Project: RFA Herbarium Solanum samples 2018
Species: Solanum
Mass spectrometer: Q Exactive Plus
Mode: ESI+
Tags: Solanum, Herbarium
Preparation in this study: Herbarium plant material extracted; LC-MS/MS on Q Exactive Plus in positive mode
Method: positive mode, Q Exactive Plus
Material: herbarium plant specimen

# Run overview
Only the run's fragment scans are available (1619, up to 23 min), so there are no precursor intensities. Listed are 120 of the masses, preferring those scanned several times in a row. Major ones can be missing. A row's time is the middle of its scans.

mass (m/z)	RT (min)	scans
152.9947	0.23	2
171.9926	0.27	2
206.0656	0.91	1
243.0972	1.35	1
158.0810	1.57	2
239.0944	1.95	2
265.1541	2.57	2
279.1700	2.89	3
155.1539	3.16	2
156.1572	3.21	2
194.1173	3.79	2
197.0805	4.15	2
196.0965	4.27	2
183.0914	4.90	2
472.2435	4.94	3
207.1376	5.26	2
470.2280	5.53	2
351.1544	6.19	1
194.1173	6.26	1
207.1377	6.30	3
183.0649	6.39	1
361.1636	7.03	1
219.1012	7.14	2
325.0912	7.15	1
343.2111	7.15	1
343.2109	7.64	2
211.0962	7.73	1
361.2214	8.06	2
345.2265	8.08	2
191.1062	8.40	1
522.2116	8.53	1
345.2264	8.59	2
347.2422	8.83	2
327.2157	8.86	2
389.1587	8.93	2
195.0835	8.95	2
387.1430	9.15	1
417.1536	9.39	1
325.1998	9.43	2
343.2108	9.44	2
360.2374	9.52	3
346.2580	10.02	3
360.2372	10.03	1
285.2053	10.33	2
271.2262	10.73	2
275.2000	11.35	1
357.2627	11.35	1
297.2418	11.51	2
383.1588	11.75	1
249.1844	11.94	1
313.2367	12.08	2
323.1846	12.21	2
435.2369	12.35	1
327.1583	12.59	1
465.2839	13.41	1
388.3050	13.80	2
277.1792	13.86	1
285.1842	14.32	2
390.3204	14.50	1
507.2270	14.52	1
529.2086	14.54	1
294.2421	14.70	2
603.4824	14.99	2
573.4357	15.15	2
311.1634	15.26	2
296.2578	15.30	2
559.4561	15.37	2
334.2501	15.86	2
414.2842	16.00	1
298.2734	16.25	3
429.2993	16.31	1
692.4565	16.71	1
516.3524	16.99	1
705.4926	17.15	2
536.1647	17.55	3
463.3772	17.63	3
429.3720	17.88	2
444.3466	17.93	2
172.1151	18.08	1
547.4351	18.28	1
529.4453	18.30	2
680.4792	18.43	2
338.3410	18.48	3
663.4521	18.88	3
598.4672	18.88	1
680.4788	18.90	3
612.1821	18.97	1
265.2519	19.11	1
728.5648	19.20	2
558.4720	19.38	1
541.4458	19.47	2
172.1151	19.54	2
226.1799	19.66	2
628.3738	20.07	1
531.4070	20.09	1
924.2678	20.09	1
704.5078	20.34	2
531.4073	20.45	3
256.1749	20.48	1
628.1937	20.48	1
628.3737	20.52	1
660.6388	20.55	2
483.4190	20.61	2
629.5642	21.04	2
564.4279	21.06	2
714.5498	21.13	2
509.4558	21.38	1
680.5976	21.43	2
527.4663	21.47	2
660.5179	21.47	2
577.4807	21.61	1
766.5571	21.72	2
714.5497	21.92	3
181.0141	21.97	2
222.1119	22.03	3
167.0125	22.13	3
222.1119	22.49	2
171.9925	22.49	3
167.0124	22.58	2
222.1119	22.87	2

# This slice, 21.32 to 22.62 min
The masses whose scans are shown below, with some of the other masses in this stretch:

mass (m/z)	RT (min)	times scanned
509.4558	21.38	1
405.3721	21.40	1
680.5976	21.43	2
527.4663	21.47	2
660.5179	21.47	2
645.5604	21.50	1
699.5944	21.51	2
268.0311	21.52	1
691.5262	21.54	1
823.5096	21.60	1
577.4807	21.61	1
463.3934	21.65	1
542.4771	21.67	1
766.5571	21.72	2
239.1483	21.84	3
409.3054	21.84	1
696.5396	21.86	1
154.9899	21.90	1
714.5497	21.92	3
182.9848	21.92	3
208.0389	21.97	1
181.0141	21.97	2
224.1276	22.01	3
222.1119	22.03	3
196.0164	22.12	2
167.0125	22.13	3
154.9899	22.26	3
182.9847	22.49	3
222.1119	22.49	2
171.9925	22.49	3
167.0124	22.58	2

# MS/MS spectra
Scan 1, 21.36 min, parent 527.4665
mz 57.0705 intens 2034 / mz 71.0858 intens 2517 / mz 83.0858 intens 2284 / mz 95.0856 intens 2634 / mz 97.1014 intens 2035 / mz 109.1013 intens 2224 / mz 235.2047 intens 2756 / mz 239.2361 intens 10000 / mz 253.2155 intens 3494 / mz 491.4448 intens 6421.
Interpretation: C32H63O5+; most likely C32H62O5 as [M+H]+. No structure assigned.

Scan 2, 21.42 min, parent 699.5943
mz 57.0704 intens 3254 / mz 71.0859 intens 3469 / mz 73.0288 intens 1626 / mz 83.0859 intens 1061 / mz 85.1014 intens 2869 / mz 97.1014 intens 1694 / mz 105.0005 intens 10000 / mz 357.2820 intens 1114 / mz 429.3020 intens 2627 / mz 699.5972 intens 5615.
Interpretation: C42H83O5S+; most likely C42H82O5S as [M+H]+. No structure assigned. Likely class: Carboxylic acids and derivatives.

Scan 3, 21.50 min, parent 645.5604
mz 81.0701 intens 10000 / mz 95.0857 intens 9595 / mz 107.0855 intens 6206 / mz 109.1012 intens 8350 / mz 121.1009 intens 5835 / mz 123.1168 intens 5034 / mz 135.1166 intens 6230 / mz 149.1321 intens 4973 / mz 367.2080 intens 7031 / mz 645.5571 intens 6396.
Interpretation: Small ions: 135.1166 C10H15+, 109.1012 C8H13+, 107.0855 C8H11+, 95.0857 C7H11+, 81.0701 C6H9+. Tentative formulas, best first: C45H73O2+, score 0.63.

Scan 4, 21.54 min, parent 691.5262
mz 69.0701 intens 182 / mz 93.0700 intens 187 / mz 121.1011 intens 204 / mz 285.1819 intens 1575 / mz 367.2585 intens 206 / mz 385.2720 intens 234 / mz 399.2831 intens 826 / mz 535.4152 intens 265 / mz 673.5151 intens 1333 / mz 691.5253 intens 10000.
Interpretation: Mass differences fit H2O to 673.5151. Small ions: 121.1011 C9H13+, 93.0700 C7H9+, 69.0701 C5H9+.

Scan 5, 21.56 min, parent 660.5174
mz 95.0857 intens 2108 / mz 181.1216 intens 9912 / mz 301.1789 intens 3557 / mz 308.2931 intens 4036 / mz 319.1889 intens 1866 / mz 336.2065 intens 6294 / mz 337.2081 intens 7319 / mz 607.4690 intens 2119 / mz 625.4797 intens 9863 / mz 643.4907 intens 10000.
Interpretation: Mass differences fit NH3 to 643.4907, H2O + NH3 to 625.4797. C40H70NO6+; most likely C40H66O6 as [M+NH4]+. No structure assigned.

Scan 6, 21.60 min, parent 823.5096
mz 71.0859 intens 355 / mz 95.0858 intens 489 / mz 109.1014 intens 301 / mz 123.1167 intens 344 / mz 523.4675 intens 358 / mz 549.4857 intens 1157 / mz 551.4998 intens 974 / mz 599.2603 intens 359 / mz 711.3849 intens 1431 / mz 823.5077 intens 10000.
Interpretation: Small ions: 123.1167 C9H15+, 109.1014 C8H13+, 95.0858 C7H11+, 71.0859 C5H11+.

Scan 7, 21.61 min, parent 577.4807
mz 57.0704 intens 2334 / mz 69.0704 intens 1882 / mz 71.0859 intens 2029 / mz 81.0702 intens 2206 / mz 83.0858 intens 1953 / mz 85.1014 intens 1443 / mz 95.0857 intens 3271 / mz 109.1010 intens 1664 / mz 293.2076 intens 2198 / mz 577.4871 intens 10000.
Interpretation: Small ions: 109.1010 C8H13+, 95.0857 C7H11+, 83.0858 C6H11+, 81.0702 C6H9+, 71.0859 C5H11+.

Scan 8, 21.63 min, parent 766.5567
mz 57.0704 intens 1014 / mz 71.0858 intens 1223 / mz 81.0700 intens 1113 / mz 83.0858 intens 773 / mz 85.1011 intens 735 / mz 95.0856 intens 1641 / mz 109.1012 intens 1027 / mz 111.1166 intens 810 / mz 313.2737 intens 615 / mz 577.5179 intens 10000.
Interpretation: Lipid: PG 34:1 (C40H77O10P, [M+NH4]+).

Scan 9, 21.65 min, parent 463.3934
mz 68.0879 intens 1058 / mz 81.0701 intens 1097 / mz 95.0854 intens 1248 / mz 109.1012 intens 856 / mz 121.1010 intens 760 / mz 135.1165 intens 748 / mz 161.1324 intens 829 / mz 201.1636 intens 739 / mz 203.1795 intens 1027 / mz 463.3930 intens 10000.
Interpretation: Small ions: 161.1324 C12H17+, 121.1010 C9H13+, 109.1012 C8H13+, 95.0854 C7H11+, 81.0701 C6H9+.

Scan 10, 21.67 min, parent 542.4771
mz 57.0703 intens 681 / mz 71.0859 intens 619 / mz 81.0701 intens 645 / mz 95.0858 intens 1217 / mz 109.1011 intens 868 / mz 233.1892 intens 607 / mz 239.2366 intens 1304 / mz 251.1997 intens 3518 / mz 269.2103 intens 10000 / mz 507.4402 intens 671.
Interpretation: C32H64NO5+; most likely C32H60O5 as [M+NH4]+. No structure assigned.

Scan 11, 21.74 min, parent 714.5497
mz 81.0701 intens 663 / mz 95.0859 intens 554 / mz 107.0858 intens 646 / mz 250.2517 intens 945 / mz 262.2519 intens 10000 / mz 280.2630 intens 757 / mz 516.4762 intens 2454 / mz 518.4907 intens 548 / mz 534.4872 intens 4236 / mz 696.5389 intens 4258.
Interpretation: Mass differences fit H2O to 696.5389, C6H12O6 to 534.4872. C40H76NO9+; most likely C40H75NO9 as [M+H]+. No structure assigned.

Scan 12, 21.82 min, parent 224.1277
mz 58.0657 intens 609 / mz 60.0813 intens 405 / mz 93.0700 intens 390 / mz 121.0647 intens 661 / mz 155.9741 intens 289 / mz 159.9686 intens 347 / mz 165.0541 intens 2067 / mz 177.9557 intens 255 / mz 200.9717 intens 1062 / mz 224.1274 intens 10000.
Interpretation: Mass differences fit C3H9N to 165.0541. Ion formula probably C12H18NO3+.

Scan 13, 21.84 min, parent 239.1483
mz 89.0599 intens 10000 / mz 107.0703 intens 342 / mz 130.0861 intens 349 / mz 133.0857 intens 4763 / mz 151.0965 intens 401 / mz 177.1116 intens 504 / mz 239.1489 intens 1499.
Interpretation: Likely pentaethylene glycol, OCCOCCOCCOCCOCCO (C10H22O6, [M+H]+).
Chance of each structure for C10H22O6 [M+H]+: pentaethylene glycol, OCCOCCOCCOCCOCCO (90%); none of these (10%)

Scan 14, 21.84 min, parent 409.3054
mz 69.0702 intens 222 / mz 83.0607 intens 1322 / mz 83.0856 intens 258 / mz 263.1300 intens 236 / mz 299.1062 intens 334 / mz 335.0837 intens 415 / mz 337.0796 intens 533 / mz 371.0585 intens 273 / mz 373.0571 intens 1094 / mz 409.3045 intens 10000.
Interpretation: Small ions: 83.0856 C6H11+, 83.0607 C4H7N2+, 69.0702 C5H9+.

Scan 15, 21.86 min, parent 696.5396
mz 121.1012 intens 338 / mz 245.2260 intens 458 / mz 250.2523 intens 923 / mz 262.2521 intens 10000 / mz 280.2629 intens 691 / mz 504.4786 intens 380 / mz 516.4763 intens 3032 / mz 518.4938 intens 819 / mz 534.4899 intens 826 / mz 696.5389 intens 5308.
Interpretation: Appears at about the same time as scan 11, and together they fit one molecule, C40H75NO9, as [M+H]+ there and [M+H-H2O]+ here. That would make the ion C40H74NO8+.

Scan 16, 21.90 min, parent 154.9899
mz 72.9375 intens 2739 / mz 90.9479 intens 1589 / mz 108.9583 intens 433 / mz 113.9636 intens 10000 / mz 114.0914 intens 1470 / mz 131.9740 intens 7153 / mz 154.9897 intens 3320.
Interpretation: Reads as inorganic or metal-containing ion.

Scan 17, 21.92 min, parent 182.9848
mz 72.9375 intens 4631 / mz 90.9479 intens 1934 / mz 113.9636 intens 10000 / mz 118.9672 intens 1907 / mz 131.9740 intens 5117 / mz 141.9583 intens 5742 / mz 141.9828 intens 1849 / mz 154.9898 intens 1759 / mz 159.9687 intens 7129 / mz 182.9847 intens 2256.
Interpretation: Reads as inorganic or metal-containing ion.

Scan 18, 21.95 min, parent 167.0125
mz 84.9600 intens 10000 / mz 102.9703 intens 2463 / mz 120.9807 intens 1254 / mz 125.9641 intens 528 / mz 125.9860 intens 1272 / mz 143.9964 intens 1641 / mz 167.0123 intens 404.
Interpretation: Reads as inorganic or metal-containing ion.

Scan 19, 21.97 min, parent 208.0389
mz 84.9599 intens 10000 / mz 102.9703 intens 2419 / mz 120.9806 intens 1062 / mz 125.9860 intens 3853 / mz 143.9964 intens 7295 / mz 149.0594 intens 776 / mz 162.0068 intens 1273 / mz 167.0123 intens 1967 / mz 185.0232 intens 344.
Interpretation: Likely calcium adduct ion: CaC7H10N3O2+.

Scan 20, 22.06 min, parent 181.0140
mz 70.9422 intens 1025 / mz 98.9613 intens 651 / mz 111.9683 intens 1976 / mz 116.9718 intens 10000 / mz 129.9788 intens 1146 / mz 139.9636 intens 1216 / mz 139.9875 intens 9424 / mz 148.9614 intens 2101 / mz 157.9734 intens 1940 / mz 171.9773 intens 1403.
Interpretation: Reads as inorganic or metal-containing ion.

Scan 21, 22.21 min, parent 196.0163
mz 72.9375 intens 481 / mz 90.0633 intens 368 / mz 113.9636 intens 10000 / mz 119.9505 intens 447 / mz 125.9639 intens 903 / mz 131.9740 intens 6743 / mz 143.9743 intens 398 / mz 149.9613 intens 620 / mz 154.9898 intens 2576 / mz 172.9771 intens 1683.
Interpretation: Reads as inorganic or metal-containing ion.

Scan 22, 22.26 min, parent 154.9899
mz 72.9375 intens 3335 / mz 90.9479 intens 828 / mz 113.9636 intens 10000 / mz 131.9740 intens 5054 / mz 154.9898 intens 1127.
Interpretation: Reads as inorganic or metal-containing ion.

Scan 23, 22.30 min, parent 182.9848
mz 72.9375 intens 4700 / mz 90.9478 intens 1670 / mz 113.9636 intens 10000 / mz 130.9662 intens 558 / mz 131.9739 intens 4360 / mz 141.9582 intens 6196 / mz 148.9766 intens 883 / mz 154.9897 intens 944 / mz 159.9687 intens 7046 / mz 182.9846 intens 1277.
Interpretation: Reads as inorganic or metal-containing ion.

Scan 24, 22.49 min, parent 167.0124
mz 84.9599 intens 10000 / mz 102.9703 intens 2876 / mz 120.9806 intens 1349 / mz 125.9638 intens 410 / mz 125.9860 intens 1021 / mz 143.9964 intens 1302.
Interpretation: Reads as inorganic or metal-containing ion.

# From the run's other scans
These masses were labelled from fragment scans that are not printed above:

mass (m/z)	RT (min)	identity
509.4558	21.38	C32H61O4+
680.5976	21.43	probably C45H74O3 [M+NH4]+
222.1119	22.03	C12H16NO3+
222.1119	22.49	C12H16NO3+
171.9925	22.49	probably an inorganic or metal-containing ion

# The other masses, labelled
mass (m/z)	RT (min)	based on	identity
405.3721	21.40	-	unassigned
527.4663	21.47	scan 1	probably C32H62O5 [M+H]+
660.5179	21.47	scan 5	probably C40H66O6 [M+NH4]+
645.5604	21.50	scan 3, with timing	probably [M+H-H2O]+ of the molecule that gives 680.5976 (C45H74O3)
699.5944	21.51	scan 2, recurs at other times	probably C42H82O5S [M+H]+ (perhaps background, or a peak's tail)
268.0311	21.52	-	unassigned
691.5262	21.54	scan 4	unassigned
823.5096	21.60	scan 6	unassigned
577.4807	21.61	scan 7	unassigned
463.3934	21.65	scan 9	unassigned
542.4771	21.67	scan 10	probably C32H60O5 [M+NH4]+
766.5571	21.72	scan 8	PG 34:1 or its isomer BMP, C40H77O10P [M+NH4]+
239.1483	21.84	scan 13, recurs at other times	likely pentaethylene glycol, C10H22O6 [M+H]+, usually a lab contaminant (perhaps background, or a peak's tail)
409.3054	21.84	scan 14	unassigned
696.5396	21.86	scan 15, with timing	probably [M+H-H2O]+ of the molecule that gives 714.5497 (C40H75NO9)
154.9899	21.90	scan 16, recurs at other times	probably an inorganic or metal-containing ion (perhaps background, or a peak's tail)
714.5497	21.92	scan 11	probably C40H75NO9 [M+H]+
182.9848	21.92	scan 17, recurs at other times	probably an inorganic or metal-containing ion (perhaps background, or a peak's tail)
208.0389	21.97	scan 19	probably a calcium adduct ion
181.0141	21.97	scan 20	probably an inorganic or metal-containing ion
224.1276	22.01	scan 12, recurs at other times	tentatively C12H18NO3+ (perhaps background, or a peak's tail)
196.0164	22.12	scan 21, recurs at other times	probably an inorganic or metal-containing ion (perhaps background, or a peak's tail)
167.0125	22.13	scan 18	probably an inorganic or metal-containing ion
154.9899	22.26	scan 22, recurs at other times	probably an inorganic or metal-containing ion (perhaps background, or a peak's tail)
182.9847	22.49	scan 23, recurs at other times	probably an inorganic or metal-containing ion (perhaps background, or a peak's tail)
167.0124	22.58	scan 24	probably an inorganic or metal-containing ion

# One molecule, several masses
- At 21.43 min, 2 masses probably come from one molecule, C45H74O3: 680.5976 [M+NH4]+ and 645.5604 [M+H-H2O]+.
- At 21.92 min, 2 masses probably come from one molecule, C40H75NO9: 714.5497 [M+H]+ and 696.5396 [M+H-H2O]+.